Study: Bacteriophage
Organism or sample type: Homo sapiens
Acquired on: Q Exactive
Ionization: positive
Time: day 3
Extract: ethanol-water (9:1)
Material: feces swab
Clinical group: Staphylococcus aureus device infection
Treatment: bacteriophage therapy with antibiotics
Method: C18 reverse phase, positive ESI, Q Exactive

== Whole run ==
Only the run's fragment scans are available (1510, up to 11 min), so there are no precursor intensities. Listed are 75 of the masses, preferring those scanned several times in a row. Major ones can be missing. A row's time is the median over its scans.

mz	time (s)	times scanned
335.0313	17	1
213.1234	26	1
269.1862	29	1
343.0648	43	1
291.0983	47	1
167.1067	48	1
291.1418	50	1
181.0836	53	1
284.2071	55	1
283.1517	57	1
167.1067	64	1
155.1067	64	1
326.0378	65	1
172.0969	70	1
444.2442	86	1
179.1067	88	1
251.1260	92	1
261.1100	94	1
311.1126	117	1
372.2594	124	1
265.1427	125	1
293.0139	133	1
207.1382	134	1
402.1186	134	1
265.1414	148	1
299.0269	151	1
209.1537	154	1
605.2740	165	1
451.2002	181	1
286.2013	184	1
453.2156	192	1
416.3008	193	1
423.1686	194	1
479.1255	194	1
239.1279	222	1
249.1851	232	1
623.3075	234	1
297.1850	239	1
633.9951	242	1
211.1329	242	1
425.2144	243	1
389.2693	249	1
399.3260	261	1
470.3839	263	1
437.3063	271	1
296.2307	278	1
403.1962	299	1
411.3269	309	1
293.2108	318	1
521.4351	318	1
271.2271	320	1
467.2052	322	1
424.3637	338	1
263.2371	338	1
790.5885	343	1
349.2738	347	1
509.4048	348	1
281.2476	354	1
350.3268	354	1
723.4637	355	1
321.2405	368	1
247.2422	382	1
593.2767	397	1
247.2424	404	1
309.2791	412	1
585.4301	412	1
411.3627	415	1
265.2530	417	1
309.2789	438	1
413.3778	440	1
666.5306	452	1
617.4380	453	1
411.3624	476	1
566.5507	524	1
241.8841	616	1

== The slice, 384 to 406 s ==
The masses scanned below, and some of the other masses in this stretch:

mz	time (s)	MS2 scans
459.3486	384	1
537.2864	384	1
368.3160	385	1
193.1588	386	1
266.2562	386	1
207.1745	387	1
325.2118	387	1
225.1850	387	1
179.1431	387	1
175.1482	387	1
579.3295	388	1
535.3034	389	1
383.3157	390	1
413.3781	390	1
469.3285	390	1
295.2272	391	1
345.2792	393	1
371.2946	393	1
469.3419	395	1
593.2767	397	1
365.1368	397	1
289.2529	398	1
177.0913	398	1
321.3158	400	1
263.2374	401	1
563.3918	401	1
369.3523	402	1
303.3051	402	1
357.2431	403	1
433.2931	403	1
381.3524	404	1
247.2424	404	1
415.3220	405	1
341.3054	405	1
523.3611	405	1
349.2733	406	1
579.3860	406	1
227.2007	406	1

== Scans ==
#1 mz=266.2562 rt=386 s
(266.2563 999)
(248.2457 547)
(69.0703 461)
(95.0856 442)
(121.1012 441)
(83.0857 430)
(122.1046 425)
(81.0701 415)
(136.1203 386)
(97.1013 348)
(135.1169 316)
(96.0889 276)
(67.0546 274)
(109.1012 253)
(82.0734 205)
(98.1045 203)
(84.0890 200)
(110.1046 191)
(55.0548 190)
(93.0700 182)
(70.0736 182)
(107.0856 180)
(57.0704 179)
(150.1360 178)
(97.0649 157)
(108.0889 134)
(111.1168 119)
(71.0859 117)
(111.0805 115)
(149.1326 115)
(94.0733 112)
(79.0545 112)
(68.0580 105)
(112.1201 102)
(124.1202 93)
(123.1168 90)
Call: Ion formula C18H33O+; adduct and structure open. (p = 0.95) Class: Fatty Acyls. The selected precursor is its M+1 isotope peak.

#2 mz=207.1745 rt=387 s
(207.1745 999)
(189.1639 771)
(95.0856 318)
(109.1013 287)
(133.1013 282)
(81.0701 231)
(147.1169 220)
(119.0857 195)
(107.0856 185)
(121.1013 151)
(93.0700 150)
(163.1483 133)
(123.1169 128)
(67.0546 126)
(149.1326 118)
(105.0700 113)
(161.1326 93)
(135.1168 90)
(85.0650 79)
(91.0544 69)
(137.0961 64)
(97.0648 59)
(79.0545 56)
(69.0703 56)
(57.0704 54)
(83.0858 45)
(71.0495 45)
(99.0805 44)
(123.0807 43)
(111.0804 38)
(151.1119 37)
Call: Ion formula C14H23O+; adduct and structure open. (p = 1.00).
Annotated peaks:
  m/z 57.0704 C4H9+ (loss of C10H14O)
  m/z 67.0546 C5H7+ (loss of C9H16O)
  m/z 69.0703 C5H9+ (loss of C9H14O)
  m/z 71.0495 C4H7O+ (loss of C10H16)
  m/z 79.0545 C6H7+ (loss of C8H16O)
  m/z 81.0701 C6H9+ (loss of C8H14O)
  m/z 83.0858 C6H11+ (loss of C8H12O)
  m/z 85.0650 C5H9O+ (loss of C9H14)
  m/z 91.0544 C7H7+ (loss of C7H16O)
  m/z 93.0700 C7H9+ (loss of C7H14O)
  m/z 95.0856 C7H11+ (loss of C7H12O)
  m/z 97.0648 C6H9O+ (loss of C8H14)
  m/z 99.0805 C6H11O+ (loss of C8H12)
  m/z 105.0700 C8H9+ (loss of C6H14O)
  m/z 107.0856 C8H11+ (loss of C6H12O)
  m/z 109.1013 C8H13+ (loss of C6H10O)
  m/z 111.0804 C7H11O+ (loss of C7H12)
  m/z 119.0857 C9H11+ (loss of C5H12O)
  m/z 121.1013 C9H13+ (loss of C5H10O)
  m/z 123.0807 C8H11O+ (loss of C6H12)
  m/z 123.1169 C9H15+ (loss of C5H8O)
  m/z 133.1013 C10H13+ (loss of C4H10O)
  m/z 135.1168 C10H15+ (loss of C4H8O)
  m/z 137.0961 C9H13O+ (loss of C5H10)
  m/z 147.1169 C11H15+ (loss of C3H8O)
  m/z 149.1326 C11H17+ (loss of C3H6O)
  m/z 151.1119 C10H15O+ (loss of C4H8)
  m/z 161.1326 C12H17+ (loss of C2H6O)
  m/z 163.1483 C12H19+ (loss of C2H4O)
  m/z 189.1639 C14H21+ (loss of H2O)
  m/z 207.1745 precursor

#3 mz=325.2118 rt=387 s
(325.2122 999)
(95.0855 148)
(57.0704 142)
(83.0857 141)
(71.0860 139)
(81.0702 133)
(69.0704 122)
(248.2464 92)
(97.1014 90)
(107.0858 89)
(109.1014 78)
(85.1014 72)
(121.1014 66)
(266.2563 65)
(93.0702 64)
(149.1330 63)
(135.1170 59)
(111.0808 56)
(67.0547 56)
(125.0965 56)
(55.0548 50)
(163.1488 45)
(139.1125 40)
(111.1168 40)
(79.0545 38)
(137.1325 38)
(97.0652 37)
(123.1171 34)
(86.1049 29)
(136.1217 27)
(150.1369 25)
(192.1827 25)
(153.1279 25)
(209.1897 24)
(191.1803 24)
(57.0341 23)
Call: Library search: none. Formula: undetermined. By mass alone: 153.1279 C10H17O+, 149.1330 C11H17+, 137.1325 C10H17+, 135.1170 C10H15+, 125.0965 C8H13O+, 123.1171 C9H15+, 121.1014 C9H13+, 111.1168 C8H15+, 111.0808 C7H11O+, 109.1014 C8H13+, 107.0858 C8H11+, 97.1014 C7H13+, 97.0652 C6H9O+, 95.0855 C7H11+, 93.0702 C7H9+, 85.1014 C6H13+, 83.0857 C6H11+, 81.0702 C6H9+, 79.0545 C6H7+, 71.0860 C5H11+, 69.0704 C5H9+, 67.0547 C5H7+.

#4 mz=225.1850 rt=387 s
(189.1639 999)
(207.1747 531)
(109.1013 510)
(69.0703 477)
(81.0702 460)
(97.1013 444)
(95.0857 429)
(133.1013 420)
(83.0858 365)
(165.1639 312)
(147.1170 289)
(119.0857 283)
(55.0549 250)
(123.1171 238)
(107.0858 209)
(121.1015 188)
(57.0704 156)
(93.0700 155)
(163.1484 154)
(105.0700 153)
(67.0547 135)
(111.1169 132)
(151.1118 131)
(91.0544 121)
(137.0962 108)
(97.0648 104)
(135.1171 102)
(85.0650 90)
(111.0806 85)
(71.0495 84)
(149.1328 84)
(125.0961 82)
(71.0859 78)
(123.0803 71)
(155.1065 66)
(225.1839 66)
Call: Level 3: related to the [M+H-H2O]+ ion of 12-Hydroxy lauric acid, O=C(O)CCCCCCCCCCCO, with +C2H2 (+26.0157 Da). That gives C14H25O2+. Likely change: C2H2 more (two carbons and a double bond). The scaffold is a hypothesis.
Annotated peaks:
  m/z 55.0549 C4H7+ (loss of C10H18O2)
  m/z 57.0704 C4H9+ (loss of C10H16O2)
  m/z 67.0547 C5H7+ (loss of C9H18O2)
  m/z 69.0703 C5H9+ (loss of C9H16O2)
  m/z 71.0495 C4H7O+ (loss of C10H18O)
  m/z 71.0859 C5H11+ (loss of C9H14O2)
  m/z 81.0702 C6H9+ (loss of C8H16O2)
  m/z 83.0858 C6H11+ (loss of C8H14O2)
  m/z 85.0650 C5H9O+ (loss of C9H16O)
  m/z 93.0700 C7H9+ (loss of C7H16O2)
  m/z 95.0857 C7H11+ (loss of C7H14O2)
  m/z 97.0648 C6H9O+ (loss of C8H16O)
  m/z 97.1013 C7H13+ (loss of C7H12O2)
  m/z 105.0700 C8H9+
  m/z 107.0858 C8H11+ (loss of C6H14O2)
  m/z 109.1013 C8H13+ (loss of C6H12O2)
  m/z 111.0806 C7H11O+ (loss of C7H14O)
  m/z 111.1169 C8H15+ (loss of C6H10O2)
  m/z 119.0857 C9H11+
  m/z 121.1015 C9H13+ (loss of C5H12O2)
  m/z 123.0803 C8H11O+ (loss of C6H14O)
  m/z 123.1171 C9H15+ (loss of C5H10O2)
  m/z 125.0961 C8H13O+ (loss of C6H12O)
  m/z 135.1171 C10H15+ (loss of C4H10O2)
  m/z 137.0962 C9H13O+ (loss of C5H12O)
  m/z 147.1170 C11H15+
  m/z 149.1328 C11H17+ (loss of C3H8O2)
  m/z 151.1118 C10H15O+ (loss of C4H10O)
  m/z 155.1065 C9H15O2+ (loss of C5H10)
  m/z 163.1484 C12H19+ (loss of C2H6O2)
  m/z 165.1639 C12H21+ (loss of C2H4O2)
  m/z 189.1639 C14H21+ (loss of 2 H2O)
  m/z 207.1747 C14H23O+ (loss of H2O)
  m/z 225.1839 precursor

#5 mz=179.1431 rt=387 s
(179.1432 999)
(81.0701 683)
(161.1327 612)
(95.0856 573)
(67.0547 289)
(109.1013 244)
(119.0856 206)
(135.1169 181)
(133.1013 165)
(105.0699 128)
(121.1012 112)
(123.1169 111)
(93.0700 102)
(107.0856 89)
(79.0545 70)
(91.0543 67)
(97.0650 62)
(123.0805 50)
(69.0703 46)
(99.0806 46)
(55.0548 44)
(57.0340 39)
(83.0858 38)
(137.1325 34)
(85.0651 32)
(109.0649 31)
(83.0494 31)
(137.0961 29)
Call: Ion formula C12H19O+; adduct and structure open. (p = 1.00).
Annotated peaks:
  m/z 55.0548 C4H7+ (loss of C8H12O)
  m/z 57.0340 C3H5O+ (loss of C9H14)
  m/z 67.0547 C5H7+ (loss of C7H12O)
  m/z 69.0703 C5H9+ (loss of C7H10O)
  m/z 79.0545 C6H7+ (loss of C6H12O)
  m/z 81.0701 C6H9+ (loss of C6H10O)
  m/z 83.0494 C5H7O+ (loss of C7H12)
  m/z 83.0858 C6H11+ (loss of C6H8O)
  m/z 85.0651 C5H9O+ (loss of C7H10)
  m/z 91.0543 C7H7+ (loss of C5H12O)
  m/z 93.0700 C7H9+ (loss of C5H10O)
  m/z 95.0856 C7H11+ (loss of C5H8O)
  m/z 97.0650 C6H9O+ (loss of C6H10)
  m/z 99.0806 C6H11O+ (loss of C6H8)
  m/z 105.0699 C8H9+ (loss of C4H10O)
  m/z 107.0856 C8H11+ (loss of C4H8O)
  m/z 109.0649 C7H9O+ (loss of C5H10)
  m/z 109.1013 C8H13+ (loss of C4H6O)
  m/z 119.0856 C9H11+ (loss of C3H8O)
  m/z 121.1012 C9H13+ (loss of C3H6O)
  m/z 123.0805 C8H11O+ (loss of C4H8)
  m/z 123.1169 C9H15+ (loss of C3H4O)
  m/z 133.1013 C10H13+ (loss of C2H6O)
  m/z 135.1169 C10H15+ (loss of C2H4O)
  m/z 137.0961 C9H13O+ (loss of C3H6)
  m/z 137.1325 C10H17+ (loss of C2H2O)
  m/z 161.1327 C12H17+ (loss of H2O)
  m/z 179.1432 precursor

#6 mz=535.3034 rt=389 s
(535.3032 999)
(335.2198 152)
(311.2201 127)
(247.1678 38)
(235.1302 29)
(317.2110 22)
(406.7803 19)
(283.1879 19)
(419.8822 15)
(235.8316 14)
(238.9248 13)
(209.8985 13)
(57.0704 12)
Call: Tentative composition C31H44NaO6+. (p = 0.56).
Annotated peaks:
  m/z 57.0704 C4H9+
  m/z 235.1302 C12H20NaO3+
  m/z 247.1678 C14H24NaO2+
  m/z 283.1879 C14H28NaO4+
  m/z 311.2201 C16H32NaO4+
  m/z 317.2110 C20H29O3+
  m/z 335.2198 C18H32NaO4+
  m/z 535.3032 precursor

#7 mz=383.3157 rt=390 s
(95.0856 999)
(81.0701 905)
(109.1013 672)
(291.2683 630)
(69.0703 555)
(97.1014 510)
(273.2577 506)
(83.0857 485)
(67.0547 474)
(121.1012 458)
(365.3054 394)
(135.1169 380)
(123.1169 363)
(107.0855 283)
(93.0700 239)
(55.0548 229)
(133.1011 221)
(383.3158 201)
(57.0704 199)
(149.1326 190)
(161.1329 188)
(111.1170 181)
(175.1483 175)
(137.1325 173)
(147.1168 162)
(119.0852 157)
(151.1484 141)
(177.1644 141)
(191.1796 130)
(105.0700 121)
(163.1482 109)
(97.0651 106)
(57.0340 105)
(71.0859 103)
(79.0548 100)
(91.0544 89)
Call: Ion formula C23H43O4+; adduct and structure open. (p = 1.00). Class: Glycerolipids. May be an in-source fragment.
Annotated peaks:
  m/z 55.0548 C4H7+
  m/z 57.0340 C3H5O+
  m/z 57.0704 C4H9+
  m/z 67.0547 C5H7+
  m/z 69.0703 C5H9+
  m/z 71.0859 C5H11+
  m/z 79.0548 C6H7+
  m/z 81.0701 C6H9+
  m/z 83.0857 C6H11+
  m/z 91.0544 C7H7+
  m/z 93.0700 C7H9+
  m/z 95.0856 C7H11+
  m/z 97.0651 C6H9O+
  m/z 97.1014 C7H13+
  m/z 105.0700 C8H9+
  m/z 107.0855 C8H11+
  m/z 109.1013 C8H13+
  m/z 111.1170 C8H15+
  m/z 119.0852 C9H11+
  m/z 121.1012 C9H13+
  m/z 123.1169 C9H15+
  m/z 133.1011 C10H13+
  m/z 135.1169 C10H15+
  m/z 137.1325 C10H17+
  m/z 147.1168 C11H15+
  m/z 149.1326 C11H17+
  m/z 151.1484 C11H19+
  m/z 161.1329 C12H17+
  m/z 163.1482 C12H19+
  m/z 175.1483 C13H19+
  m/z 177.1644 C13H21+
  m/z 191.1796 C14H23+ (loss of C9H20O4)
  m/z 273.2577 C20H33+
  m/z 291.2683 C20H35O+ (loss of C3H8O3)
  m/z 365.3054 C23H41O3+ (loss of H2O)
  m/z 383.3158 precursor

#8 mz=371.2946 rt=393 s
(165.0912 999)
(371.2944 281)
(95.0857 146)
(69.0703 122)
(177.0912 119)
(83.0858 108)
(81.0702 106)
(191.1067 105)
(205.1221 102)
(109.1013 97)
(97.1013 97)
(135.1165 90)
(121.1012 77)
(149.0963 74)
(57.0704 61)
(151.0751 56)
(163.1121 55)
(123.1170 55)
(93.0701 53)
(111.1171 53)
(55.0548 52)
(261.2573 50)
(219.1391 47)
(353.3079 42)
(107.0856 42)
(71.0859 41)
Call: Ion formula C25H39O2+; adduct and structure open. (p = 0.98).
Annotated peaks:
  m/z 55.0548 C4H7+
  m/z 57.0704 C4H9+
  m/z 69.0703 C5H9+
  m/z 71.0859 C5H11+
  m/z 81.0702 C6H9+
  m/z 83.0858 C6H11+
  m/z 93.0701 C7H9+
  m/z 95.0857 C7H11+
  m/z 97.1013 C7H13+
  m/z 107.0856 C8H11+
  m/z 109.1013 C8H13+
  m/z 111.1171 C8H15+
  m/z 121.1012 C9H13+
  m/z 123.1170 C9H15+
  m/z 135.1165 C10H15+
  m/z 149.0963 C10H13O+
  m/z 151.0751 C9H11O2+
  m/z 163.1121 C11H15O+
  m/z 165.0912 C10H13O2+
  m/z 177.0912 C11H13O2+ (loss of C14H26)
  m/z 191.1067 C12H15O2+ (loss of C13H24)
  m/z 205.1221 C13H17O2+ (loss of C12H22)
  m/z 219.1391 C14H19O2+ (loss of C11H20)
  m/z 261.2573 C19H33+ (loss of C6H6O2)
  m/z 371.2944 precursor

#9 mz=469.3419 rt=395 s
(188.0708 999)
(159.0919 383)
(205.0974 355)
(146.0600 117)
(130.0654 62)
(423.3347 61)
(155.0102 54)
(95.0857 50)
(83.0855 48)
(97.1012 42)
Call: Ion C29H45N2O3+, likely [M+H]+ of C29H44N2O3; structure open. (p = 0.97). Class: Carboxylic acids and derivatives.
Annotated peaks:
  m/z 83.0855 C6H11+
  m/z 95.0857 C7H11+
  m/z 97.1012 C7H13+
  m/z 130.0654 C9H8N+
  m/z 146.0600 C9H8NO+
  m/z 159.0919 C10H11N2+
  m/z 188.0708 C11H10NO2+
  m/z 205.0974 C11H13N2O2+

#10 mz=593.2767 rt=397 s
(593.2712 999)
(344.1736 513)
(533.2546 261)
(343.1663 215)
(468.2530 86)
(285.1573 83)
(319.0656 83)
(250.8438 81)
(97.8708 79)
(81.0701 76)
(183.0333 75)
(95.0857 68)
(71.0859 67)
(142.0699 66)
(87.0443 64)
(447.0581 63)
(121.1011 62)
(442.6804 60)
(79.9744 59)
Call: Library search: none. Formula: undetermined. Precursor loses C2H4O2 to 533.2546. By mass alone: 121.1011 C9H13+, 95.0857 C7H11+, 87.0443 C4H7O2+, 81.0701 C6H9+, 71.0859 C5H11+.

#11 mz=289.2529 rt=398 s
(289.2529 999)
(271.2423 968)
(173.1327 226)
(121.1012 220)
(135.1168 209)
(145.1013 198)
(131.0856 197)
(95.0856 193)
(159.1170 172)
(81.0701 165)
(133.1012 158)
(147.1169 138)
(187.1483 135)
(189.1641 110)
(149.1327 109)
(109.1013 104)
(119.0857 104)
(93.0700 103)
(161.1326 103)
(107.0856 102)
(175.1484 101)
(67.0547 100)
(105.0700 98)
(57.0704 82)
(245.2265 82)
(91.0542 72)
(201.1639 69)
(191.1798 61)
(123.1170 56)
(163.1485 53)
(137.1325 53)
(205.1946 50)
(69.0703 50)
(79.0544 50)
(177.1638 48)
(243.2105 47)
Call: Ion C20H33O+, likely [M+H-H2O]+ of C20H34O2; structure open. (p = 0.84). Class: Fatty Acyls.
Annotated peaks:
  m/z 57.0704 C4H9+
  m/z 67.0547 C5H7+
  m/z 69.0703 C5H9+
  m/z 79.0544 C6H7+
  m/z 81.0701 C6H9+
  m/z 91.0542 C7H7+ (loss of C13H26O)
  m/z 93.0700 C7H9+ (loss of C13H24O)
  m/z 95.0856 C7H11+ (loss of C13H22O)
  m/z 105.0700 C8H9+ (loss of C12H24O)
  m/z 107.0856 C8H11+ (loss of C12H22O)
  m/z 109.1013 C8H13+ (loss of C12H20O)
  m/z 119.0857 C9H11+ (loss of C11H22O)
  m/z 121.1012 C9H13+ (loss of C11H20O)
  m/z 123.1170 C9H15+ (loss of C11H18O)
  m/z 131.0856 C10H11+ (loss of C10H22O)
  m/z 133.1012 C10H13+ (loss of C10H20O)
  m/z 135.1168 C10H15+ (loss of C10H18O)
  m/z 137.1325 C10H17+ (loss of C10H16O)
  m/z 145.1013 C11H13+ (loss of C9H20O)
  m/z 147.1169 C11H15+ (loss of C9H18O)
  m/z 149.1327 C11H17+ (loss of C9H16O)
  m/z 159.1170 C12H15+ (loss of C8H18O)
  m/z 161.1326 C12H17+ (loss of C8H16O)
  m/z 163.1485 C12H19+ (loss of C8H14O)
  m/z 173.1327 C13H17+ (loss of C7H16O)
  m/z 175.1484 C13H19+ (loss of C7H14O)
  m/z 177.1638 C13H21+ (loss of C7H12O)
  m/z 187.1483 C14H19+ (loss of C6H14O)
  m/z 189.1641 C14H21+ (loss of C6H12O)
  m/z 191.1798 C14H23+ (loss of C6H10O)
  m/z 201.1639 C15H21+ (loss of C5H12O)
  m/z 205.1946 C15H25+ (loss of C5H8O)
  m/z 243.2105 C18H27+ (loss of C2H6O)
  m/z 245.2265 C18H29+ (loss of C2H4O)
  m/z 271.2423 C20H31+ (loss of H2O)
  m/z 289.2529 precursor

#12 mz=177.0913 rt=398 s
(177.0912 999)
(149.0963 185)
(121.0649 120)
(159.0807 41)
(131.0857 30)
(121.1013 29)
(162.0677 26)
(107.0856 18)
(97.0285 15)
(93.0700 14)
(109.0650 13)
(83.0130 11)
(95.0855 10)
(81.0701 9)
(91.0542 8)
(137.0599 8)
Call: Ion formula C11H13O2+; adduct and structure open. (p = 0.99).
Annotated peaks:
  m/z 81.0701 C6H9+ (loss of C5H4O2)
  m/z 83.0130 C4H3O2+ (loss of C7H10)
  m/z 91.0542 C7H7+ (loss of C4H6O2)
  m/z 93.0700 C7H9+ (loss of C4H4O2)
  m/z 95.0855 C7H11+ (loss of C4H2O2)
  m/z 97.0285 C5H5O2+ (loss of C6H8)
  m/z 107.0856 C8H11+ (loss of C3H2O2)
  m/z 109.0650 C7H9O+ (loss of C4H4O)
  m/z 121.0649 C8H9O+ (loss of C3H4O)
  m/z 121.1013 C9H13+ (loss of C2O2)
  m/z 131.0857 C10H11+ (loss of CH2O2)
  m/z 137.0599 C8H9O2+ (loss of C3H4)
  m/z 149.0963 C10H13O+ (loss of CO)
  m/z 159.0807 C11H11O+ (loss of H2O)
  m/z 162.0677 C10H10O2+•
  m/z 177.0912 precursor

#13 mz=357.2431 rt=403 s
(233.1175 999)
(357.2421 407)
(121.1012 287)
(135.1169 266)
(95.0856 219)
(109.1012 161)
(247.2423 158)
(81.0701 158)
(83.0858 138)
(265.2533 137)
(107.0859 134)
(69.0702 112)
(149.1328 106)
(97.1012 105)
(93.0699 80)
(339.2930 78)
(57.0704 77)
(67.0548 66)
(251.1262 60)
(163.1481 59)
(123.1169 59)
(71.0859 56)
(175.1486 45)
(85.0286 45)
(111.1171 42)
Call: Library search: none. Tentative formulas, best first: C23H33O3+ 0.85. Assuming C23H33O3+: fragment formulas: 233.1175 C14H17O3+, 175.1486 C13H19+, 163.1481 C12H19+, 149.1328 C11H17+, 135.1169 C10H15+, 123.1169 C9H15+, 121.1012 C9H13+, 111.1171 C8H15+, 109.1012 C8H13+, 107.0859 C8H11+, 97.1012 C7H13+, 95.0856 C7H11+, 93.0699 C7H9+, 85.0286 C4H5O2+, 83.0858 C6H11+, 81.0701 C6H9+, 71.0859 C5H11+, 69.0702 C5H9+, 67.0548 C5H7+, 57.0704 C4H9+.

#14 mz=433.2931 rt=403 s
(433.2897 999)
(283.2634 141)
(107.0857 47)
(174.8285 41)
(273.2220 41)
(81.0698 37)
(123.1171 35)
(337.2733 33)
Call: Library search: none. Tentative formulas, best first: C24H42NaO5+ 0.16. By mass alone: 123.1171 C9H15+, 107.0857 C8H11+, 81.0698 C6H9+.

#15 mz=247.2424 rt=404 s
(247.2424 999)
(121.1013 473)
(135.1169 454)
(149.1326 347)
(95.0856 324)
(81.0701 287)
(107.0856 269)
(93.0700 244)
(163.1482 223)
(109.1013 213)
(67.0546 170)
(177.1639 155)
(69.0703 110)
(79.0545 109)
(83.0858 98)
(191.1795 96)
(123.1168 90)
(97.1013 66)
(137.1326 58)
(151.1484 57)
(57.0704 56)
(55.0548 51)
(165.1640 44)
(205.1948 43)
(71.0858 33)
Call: Ion formula C18H31+; adduct and structure open. (p = 1.00).
Annotated peaks:
  m/z 55.0548 C4H7+ (loss of C14H24)
  m/z 57.0704 C4H9+ (loss of C14H22)
  m/z 67.0546 C5H7+ (loss of C13H24)
  m/z 69.0703 C5H9+ (loss of C13H22)
  m/z 71.0858 C5H11+ (loss of C13H20)
  m/z 79.0545 C6H7+ (loss of C12H24)
  m/z 81.0701 C6H9+ (loss of C12H22)
  m/z 83.0858 C6H11+ (loss of C12H20)
  m/z 93.0700 C7H9+ (loss of C11H22)
  m/z 95.0856 C7H11+ (loss of C11H20)
  m/z 97.1013 C7H13+ (loss of C11H18)
  m/z 107.0856 C8H11+ (loss of C10H20)
  m/z 109.1013 C8H13+ (loss of C10H18)
  m/z 121.1013 C9H13+ (loss of C9H18)
  m/z 123.1168 C9H15+ (loss of C9H16)
  m/z 135.1169 C10H15+ (loss of C8H16)
  m/z 137.1326 C10H17+ (loss of C8H14)
  m/z 149.1326 C11H17+ (loss of C7H14)
  m/z 151.1484 C11H19+ (loss of C7H12)
  m/z 163.1482 C12H19+ (loss of C6H12)
  m/z 165.1640 C12H21+ (loss of C6H10)
  m/z 177.1639 C13H21+ (loss of C5H10)
  m/z 191.1795 C14H23+ (loss of C4H8)
  m/z 205.1948 C15H25+ (loss of C3H6)
  m/z 247.2424 precursor

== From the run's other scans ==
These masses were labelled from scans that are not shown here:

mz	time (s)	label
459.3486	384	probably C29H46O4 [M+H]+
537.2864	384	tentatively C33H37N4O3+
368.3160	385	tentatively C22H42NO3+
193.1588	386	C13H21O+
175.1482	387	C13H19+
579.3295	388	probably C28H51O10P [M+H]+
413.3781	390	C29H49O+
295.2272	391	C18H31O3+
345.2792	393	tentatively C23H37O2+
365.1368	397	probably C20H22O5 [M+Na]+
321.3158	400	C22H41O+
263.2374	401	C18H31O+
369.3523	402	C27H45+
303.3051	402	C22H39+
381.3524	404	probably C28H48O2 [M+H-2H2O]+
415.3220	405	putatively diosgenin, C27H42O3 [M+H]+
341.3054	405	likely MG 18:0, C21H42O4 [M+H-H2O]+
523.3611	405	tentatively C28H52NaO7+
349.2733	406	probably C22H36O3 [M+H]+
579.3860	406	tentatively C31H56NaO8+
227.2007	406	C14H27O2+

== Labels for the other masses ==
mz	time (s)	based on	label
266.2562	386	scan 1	perhaps an isotope peak of C18H33O+
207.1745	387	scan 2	C14H23O+
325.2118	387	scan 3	unknown
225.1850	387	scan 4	C14H25O2+
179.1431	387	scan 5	C12H19O+
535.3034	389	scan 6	tentatively C31H44NaO6+
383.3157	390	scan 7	C23H43O4+
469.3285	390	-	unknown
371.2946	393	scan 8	C25H39O2+
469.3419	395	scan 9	probably C29H44N2O3 [M+H]+
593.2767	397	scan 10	unknown
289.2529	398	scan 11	probably C20H34O2 [M+H-H2O]+
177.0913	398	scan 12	C11H13O2+
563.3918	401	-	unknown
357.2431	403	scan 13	unknown
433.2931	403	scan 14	unknown
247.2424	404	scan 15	C18H31+